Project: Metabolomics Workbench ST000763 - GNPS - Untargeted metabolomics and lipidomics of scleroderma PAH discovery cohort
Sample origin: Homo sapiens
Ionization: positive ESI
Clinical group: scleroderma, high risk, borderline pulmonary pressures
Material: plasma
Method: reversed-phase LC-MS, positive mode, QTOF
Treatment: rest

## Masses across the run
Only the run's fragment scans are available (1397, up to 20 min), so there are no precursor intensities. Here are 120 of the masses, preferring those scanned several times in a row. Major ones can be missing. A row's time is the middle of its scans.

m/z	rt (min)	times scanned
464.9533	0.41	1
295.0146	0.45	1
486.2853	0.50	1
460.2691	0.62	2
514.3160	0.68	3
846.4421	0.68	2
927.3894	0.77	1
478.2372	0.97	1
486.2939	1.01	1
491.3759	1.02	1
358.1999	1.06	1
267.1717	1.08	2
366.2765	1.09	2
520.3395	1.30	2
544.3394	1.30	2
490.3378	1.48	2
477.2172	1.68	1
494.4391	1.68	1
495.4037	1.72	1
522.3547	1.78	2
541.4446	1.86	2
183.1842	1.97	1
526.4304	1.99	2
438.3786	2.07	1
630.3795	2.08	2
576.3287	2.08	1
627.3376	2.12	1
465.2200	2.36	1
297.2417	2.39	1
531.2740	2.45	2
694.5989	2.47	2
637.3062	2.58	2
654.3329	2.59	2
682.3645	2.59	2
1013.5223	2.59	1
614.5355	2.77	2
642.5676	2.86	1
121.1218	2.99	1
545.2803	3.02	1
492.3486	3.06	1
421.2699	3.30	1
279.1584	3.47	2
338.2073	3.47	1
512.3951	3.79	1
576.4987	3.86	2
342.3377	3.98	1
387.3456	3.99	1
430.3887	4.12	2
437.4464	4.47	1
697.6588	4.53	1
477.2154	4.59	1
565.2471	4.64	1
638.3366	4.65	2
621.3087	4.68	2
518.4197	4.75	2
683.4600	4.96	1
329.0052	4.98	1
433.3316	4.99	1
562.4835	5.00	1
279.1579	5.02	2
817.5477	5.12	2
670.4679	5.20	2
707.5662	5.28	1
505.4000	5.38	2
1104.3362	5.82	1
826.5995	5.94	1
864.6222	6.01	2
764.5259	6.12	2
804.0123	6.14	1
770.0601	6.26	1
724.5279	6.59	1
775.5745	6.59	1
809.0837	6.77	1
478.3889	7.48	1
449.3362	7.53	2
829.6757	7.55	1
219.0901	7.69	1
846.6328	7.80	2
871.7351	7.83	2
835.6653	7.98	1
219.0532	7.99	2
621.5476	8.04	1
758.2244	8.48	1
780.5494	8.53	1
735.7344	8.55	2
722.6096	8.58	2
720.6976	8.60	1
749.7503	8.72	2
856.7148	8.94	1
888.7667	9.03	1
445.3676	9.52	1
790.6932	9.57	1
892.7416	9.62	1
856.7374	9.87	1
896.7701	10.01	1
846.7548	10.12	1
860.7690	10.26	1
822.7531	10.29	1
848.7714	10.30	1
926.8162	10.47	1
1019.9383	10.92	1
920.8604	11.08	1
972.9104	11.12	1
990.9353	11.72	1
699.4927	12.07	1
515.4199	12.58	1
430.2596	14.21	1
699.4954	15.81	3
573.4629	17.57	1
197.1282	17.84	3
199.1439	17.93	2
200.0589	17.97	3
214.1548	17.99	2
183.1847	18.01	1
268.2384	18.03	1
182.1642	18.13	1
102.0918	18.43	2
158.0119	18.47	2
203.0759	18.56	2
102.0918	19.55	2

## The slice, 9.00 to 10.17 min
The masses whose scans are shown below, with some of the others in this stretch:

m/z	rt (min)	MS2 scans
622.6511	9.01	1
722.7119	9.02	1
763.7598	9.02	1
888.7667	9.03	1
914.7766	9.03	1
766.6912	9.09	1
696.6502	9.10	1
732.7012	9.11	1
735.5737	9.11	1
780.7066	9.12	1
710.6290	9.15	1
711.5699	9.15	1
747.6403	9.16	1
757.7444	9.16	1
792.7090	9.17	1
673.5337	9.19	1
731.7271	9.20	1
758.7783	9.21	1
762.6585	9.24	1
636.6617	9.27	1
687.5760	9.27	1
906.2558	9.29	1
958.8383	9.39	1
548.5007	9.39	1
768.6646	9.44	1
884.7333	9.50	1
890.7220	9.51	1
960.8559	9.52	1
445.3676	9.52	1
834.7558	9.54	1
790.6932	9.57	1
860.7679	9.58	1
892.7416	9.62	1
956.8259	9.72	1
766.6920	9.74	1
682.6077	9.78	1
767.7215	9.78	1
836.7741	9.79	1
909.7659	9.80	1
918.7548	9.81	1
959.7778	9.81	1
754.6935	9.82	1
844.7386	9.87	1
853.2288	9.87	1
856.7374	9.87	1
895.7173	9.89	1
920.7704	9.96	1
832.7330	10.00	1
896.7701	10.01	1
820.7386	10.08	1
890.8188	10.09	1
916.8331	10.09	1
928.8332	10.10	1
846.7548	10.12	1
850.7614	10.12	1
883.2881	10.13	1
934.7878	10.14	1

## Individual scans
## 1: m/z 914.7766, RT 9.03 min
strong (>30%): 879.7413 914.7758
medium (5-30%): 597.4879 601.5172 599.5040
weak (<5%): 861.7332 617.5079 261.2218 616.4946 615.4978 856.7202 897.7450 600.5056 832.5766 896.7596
Tentative composition C57H104NO7+.
Peak assignments: 597.4879 = C39H65O4+; 599.5040 = C39H67O4+; 601.5172 = C39H69O4+; 879.7413 = C57H99O6+ (H2O + NH3 lost); 914.7758 = precursor

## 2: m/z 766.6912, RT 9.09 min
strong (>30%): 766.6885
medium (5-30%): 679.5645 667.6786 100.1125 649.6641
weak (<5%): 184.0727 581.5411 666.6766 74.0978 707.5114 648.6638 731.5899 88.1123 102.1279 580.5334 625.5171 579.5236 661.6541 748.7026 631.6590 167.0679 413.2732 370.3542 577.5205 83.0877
Tentative composition C47H92NO6+. The call may need more than this one scan.

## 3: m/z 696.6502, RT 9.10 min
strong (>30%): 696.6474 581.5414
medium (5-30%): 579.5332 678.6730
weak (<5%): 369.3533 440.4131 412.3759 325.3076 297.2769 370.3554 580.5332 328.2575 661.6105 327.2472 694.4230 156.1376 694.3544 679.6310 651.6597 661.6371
Tentative composition C43H86NO5+. Estimated probability 0.67.
Peak assignments: 369.3533 = C27H45+; 440.4131 = C27H54NO3+; 579.5332 = C37H71O4+; 696.6474 = precursor

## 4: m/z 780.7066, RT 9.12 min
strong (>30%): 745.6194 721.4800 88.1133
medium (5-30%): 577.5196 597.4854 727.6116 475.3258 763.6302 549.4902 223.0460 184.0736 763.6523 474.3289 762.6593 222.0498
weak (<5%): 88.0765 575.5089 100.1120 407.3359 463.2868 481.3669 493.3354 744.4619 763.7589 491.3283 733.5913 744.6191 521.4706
Tentative composition C48H94NO6+. This scan alone may not settle the call.

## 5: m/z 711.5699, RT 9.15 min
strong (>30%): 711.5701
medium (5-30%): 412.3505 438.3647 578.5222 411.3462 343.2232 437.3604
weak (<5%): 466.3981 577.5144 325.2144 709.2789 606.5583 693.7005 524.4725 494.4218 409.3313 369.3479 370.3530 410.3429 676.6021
Tentative composition C47H76NaO3+. Another ion of the same compound would help confirm this.

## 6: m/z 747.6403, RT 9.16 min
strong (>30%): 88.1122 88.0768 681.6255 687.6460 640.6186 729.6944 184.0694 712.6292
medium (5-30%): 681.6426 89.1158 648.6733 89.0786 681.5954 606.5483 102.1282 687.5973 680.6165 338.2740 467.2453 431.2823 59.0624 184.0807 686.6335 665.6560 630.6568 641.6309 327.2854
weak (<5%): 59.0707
Low-mass fragments fit 102.1282 C6H16N+, 88.1122 C5H14N+, 88.0768 C4H10NO+.

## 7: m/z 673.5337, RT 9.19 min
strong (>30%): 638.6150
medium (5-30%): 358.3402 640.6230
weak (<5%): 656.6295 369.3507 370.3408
Likely inorganic or metal-containing ion. Estimated probability 0.80.

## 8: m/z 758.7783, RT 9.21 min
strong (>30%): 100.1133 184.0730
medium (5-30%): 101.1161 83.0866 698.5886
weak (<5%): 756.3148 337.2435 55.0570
Low-mass fragments fit 100.1133 C6H14N+, 83.0866 C6H11+.

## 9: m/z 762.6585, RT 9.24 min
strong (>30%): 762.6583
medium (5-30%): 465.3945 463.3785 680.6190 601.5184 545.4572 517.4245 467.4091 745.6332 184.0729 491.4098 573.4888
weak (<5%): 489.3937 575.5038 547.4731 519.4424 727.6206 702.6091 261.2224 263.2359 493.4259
Composition C47H88NO6+; not identified further. Estimated probability 1.00. Likely class: Glycerolipids.
Peak assignments: 463.3785 = C29H51O4+; 465.3945 = C29H53O4+; 467.4091 = C29H55O4+; 489.3937 = C31H53O4+; 491.4098 = C31H55O4+; 517.4245 = C33H57O4+; 519.4424 = C33H59O4+; 545.4572 = C35H61O4+; 547.4731 = C35H63O4+; 573.4888 = C37H65O4+; 575.5038 = C37H67O4+; 601.5184 = C39H69O4+; 680.6190 = C42H82NO5+ (C5H6O lost); 727.6206 = C47H83O5+ (H2O + NH3 lost); 745.6332 = C47H85O6+ (NH3 lost); 762.6583 = precursor

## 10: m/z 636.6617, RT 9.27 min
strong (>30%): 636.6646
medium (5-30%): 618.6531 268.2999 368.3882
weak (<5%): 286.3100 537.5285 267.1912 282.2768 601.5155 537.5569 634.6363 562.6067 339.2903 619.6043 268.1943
[M+H]+ of C42H85NO2; a weak lead is N-[(2S,3R)-3-hydroxyoctadecan-2-yl]tetracosanamide, CCCCCCCCCCCCCCCCCCCCCCCC(=O)NC(C)C(O)CCCCCCCCCCCCCCC or something close to it. Estimated probability 0.53.
Peak assignments: 268.2999 = C18H38N+; 286.3100 = C18H40NO+; 368.3882 = C24H50NO+; 618.6531 = C42H84NO+ (H2O lost); 636.6646 = precursor

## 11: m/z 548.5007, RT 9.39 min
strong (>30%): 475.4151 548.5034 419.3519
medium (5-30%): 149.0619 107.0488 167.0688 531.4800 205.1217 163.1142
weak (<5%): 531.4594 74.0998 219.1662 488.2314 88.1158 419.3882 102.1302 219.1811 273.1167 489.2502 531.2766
Likely Irganox 1076, CCCCCCCCCCCCCCCCCCOC(=O)CCc1cc(C(C)(C)C)c(O)c(C(C)(C)C)c1 or a close isomer (C35H62O3, [M+NH4]+). Estimated probability 0.87. Likely class: Fatty Acyls.
Peak assignments: 107.0488 = C7H7O+; 205.1217 = C13H17O2+; 419.3519 = C27H47O3+; 475.4151 = C31H55O3+ (C4H11N lost); 531.4800 = C35H63O3+ (NH3 lost); 548.5034 = precursor
Structure candidates for C35H62O3 [M+NH4]+, most likely first: Irganox 1076, CCCCCCCCCCCCCCCCCCOC(=O)CCc1cc(C(C)(C)C)c(O)c(C(C)(C)C)c1: 38%; octadecyl 3-(2,3-ditert-butyl-4-hydroxyphenyl)propanoate, CCCCCCCCCCCCCCCCCCOC(=O)CCc1ccc(O)c(C(C)(C)C)c1C(C)(C)C: 3%; other: 59%

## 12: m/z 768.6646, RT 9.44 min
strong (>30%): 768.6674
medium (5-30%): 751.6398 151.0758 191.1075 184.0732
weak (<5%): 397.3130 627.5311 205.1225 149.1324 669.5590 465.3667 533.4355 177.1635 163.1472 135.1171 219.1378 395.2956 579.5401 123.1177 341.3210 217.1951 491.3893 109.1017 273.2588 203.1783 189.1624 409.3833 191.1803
Ion C53H86NO2+, likely [M+NH4]+ of C53H82O2; structure open. Estimated probability 0.73. Likely class: Prenol lipids.
Peak assignments: 109.1017 = C8H13+; 123.1177 = C9H15+; 135.1171 = C10H15+; 149.1324 = C11H17+; 151.0758 = C9H11O2+; 177.1635 = C13H21+; 191.1075 = C12H15O2+; 191.1803 = C14H23+; 205.1225 = C13H17O2+; 217.1951 = C16H25+; 219.1378 = C14H19O2+; 273.2588 = C20H33+; 341.3210 = C25H41+; 395.2956 = C27H39O2+; 397.3130 = C27H41O2+; 409.3833 = C30H49+; 491.3893 = C34H51O2+; 533.4355 = C37H57O2+; 669.5590 = C47H73O2+ (C6H13N lost); 751.6398 = C53H83O2+ (NH3 lost); 768.6674 = precursor

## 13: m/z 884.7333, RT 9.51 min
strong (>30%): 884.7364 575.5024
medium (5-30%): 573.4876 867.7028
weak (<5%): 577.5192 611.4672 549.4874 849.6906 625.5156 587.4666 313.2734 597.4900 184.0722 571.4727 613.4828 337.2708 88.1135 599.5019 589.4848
Tentative composition C55H98NO7+.
Peak assignments: 549.4874 = C35H65O4+; 573.4876 = C37H65O4+; 575.5024 = C37H67O4+; 577.5192 = C37H69O4+; 611.4672 = C39H63O5+; 867.7028 = C55H95O7+ (NH3 lost); 884.7364 = precursor

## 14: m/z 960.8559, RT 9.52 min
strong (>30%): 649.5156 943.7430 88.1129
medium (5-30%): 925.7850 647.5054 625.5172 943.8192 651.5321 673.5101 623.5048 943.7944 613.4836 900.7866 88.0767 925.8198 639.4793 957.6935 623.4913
Low-mass fragments fit 88.1129 C5H14N+, 88.0767 C4H10NO+.

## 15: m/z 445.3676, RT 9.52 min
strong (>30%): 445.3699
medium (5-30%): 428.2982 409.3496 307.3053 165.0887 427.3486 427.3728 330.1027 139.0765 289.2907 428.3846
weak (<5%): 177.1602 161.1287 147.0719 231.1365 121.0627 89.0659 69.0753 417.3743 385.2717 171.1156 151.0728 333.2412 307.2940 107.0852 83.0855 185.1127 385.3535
Tentative composition C29H49O3+.

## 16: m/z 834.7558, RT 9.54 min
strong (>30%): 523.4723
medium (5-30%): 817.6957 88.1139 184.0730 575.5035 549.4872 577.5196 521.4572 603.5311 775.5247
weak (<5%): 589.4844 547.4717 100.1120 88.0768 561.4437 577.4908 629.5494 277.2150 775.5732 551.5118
Tentative composition C52H100NO6+. Estimated probability 0.63.
Peak assignments: 521.4572 = C33H61O4+; 523.4723 = C33H63O4+; 547.4717 = C35H63O4+; 549.4872 = C35H65O4+; 575.5035 = C37H67O4+; 577.5196 = C37H69O4+

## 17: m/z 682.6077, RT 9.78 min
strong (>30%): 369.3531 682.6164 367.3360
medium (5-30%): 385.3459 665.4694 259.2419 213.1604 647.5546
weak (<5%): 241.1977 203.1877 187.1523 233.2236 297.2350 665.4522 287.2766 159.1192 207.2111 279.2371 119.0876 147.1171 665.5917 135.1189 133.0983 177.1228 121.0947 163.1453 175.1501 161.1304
Likely the lipid CE 18:2;O (C45H76O3, [M+NH4]+). Estimated probability 0.88.
Peak assignments: 259.2419 = C19H31+; 367.3360 = C27H43+; 369.3531 = C27H45+; 385.3459 = C27H45O+; 682.6164 = precursor

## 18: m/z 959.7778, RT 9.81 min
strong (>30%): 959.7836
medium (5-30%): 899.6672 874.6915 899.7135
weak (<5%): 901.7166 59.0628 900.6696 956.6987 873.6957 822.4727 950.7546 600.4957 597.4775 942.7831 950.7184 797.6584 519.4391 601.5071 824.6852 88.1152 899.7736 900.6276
Tentative composition C61H103N2O6+. Another ion of the same compound would help confirm this. Estimated probability 0.86.
Peak assignments: 597.4775 = C41H61N2O+; 600.4957 = C38H66NO4+; 873.6957 = C57H93O6+ (C4H10N2 lost); 874.6915 = C56H92NO6+ (C5H11N lost); 899.7135 = C59H95O6+ (C2H8N2 lost); 901.7166 = C58H95NO6+•; 959.7836 = precursor

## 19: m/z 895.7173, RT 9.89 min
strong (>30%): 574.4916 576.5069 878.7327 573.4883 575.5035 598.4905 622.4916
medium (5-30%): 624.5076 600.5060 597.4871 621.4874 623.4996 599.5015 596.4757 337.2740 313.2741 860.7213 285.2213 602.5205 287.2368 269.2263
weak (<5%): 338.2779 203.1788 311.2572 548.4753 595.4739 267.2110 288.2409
Tentative composition C55H100KO6+.
Peak assignments: 203.1788 = C15H23+; 267.2110 = C20H27+; 269.2263 = C20H29+; 285.2213 = C20H29O+; 287.2368 = C20H31O+; 311.2572 = C19H35O3+; 313.2741 = C19H37O3+; 337.2740 = C21H37O3+; 573.4883 = C37H65O4+; 574.4916 = C39H67K+•; 575.5035 = C37H67O4+; 576.5069 = C39H69K+•; 595.4739 = C34H68KO5+; 599.5015 = C39H67O4+; 600.5060 = C41H69K+•; 621.4874 = C36H70KO5+; 623.4996 = C36H72KO5+

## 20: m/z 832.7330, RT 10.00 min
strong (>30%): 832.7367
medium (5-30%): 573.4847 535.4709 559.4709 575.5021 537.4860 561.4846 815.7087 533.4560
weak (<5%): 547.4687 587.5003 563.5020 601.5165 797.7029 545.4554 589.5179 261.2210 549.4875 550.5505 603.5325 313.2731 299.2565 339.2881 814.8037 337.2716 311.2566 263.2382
Composition C52H98NO6+; not identified further. Estimated probability 1.00. Likely class: Glycerolipids.
Peak assignments: 261.2210 = C18H29O+; 313.2731 = C19H37O3+; 533.4560 = C34H61O4+; 535.4709 = C34H63O4+; 537.4860 = C34H65O4+; 545.4554 = C35H61O4+; 549.4875 = C35H65O4+; 559.4709 = C36H63O4+; 563.5020 = C36H67O4+; 575.5021 = C37H67O4+; 589.5179 = C38H69O4+; 601.5165 = C39H69O4+; 603.5325 = C39H71O4+; 797.7029 = C52H93O5+ (H2O + NH3 lost); 815.7087 = C52H95O6+ (NH3 lost); 832.7367 = precursor

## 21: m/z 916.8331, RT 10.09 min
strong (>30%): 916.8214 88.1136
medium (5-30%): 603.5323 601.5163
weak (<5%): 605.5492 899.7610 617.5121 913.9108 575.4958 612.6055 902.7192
Composition C58H110NO6+; not identified further. This scan alone may not settle the call.

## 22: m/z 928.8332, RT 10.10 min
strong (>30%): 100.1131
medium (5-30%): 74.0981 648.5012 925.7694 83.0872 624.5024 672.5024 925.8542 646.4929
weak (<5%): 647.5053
Tentative composition C59H110NO6+. Estimated probability 0.57.

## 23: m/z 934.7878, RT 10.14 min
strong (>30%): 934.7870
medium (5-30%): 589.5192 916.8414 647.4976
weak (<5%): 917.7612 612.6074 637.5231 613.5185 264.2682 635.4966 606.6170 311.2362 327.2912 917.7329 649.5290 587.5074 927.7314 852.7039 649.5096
Ion C60H104NO6+, likely [M+NH4]+ of C60H100O6; structure open. Estimated probability 0.99. Likely class: Glycerolipids.
Peak assignments: 264.2682 = C18H34N+; 311.2362 = C22H31O+; 327.2912 = C20H39O3+; 589.5192 = C38H69O4+; 606.6170 = C40H80NO2+; 612.6074 = C42H78NO+; 613.5185 = C40H69O4+; 637.5231 = C42H69O4+; 917.7612 = C60H101O6+ (NH3 lost); 934.7870 = precursor

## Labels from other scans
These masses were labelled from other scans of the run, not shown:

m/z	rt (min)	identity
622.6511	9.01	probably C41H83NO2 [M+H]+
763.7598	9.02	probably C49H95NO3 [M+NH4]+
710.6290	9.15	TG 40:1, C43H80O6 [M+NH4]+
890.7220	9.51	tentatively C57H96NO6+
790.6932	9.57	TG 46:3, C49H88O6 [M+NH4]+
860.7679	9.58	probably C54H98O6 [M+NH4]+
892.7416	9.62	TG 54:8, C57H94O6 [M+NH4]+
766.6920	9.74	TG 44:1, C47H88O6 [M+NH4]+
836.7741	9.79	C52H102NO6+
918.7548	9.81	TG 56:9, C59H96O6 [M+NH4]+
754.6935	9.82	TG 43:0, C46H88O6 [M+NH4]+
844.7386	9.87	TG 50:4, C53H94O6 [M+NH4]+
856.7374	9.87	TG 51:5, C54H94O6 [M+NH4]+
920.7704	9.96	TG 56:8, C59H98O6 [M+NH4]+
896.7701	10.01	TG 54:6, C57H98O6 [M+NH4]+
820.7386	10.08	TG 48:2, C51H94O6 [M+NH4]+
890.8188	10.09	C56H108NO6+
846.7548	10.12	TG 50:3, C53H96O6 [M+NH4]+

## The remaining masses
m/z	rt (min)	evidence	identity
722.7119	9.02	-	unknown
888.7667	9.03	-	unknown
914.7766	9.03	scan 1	tentatively C57H104NO7+
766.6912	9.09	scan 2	tentatively C47H92NO6+
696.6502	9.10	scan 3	tentatively C43H86NO5+
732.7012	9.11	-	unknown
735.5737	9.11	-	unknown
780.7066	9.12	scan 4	tentatively C48H94NO6+
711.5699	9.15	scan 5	tentatively C47H76NaO3+
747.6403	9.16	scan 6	unknown
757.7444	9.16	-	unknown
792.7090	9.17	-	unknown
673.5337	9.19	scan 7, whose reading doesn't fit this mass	unknown
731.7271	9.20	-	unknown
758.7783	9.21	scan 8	unknown
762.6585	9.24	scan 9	C47H88NO6+
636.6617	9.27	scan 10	tentatively N-[(2S,3R)-3-hydroxyoctadecan-2-yl]tetracosanamide or an isomer, C42H85NO2 [M+H]+
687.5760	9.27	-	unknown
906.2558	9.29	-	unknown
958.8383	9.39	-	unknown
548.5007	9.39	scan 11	likely Irganox 1076 or an isomer, C35H62O3 [M+NH4]+, usually a lab contaminant
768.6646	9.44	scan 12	probably C53H82O2 [M+NH4]+
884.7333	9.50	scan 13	tentatively C55H98NO7+
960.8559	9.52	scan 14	unknown
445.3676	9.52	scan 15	tentatively C29H49O3+
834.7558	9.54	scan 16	tentatively C52H100NO6+
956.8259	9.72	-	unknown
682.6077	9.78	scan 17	likely CE 18:2;O, C45H76O3 [M+NH4]+
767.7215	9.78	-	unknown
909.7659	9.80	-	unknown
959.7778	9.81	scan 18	tentatively C61H103N2O6+
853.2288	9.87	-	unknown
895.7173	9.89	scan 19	tentatively C55H100KO6+
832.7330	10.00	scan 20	C52H98NO6+
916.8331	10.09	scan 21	probably C58H110NO6+
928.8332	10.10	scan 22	tentatively C59H110NO6+
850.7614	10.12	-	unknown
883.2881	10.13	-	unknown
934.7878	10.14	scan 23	probably C60H100O6 [M+NH4]+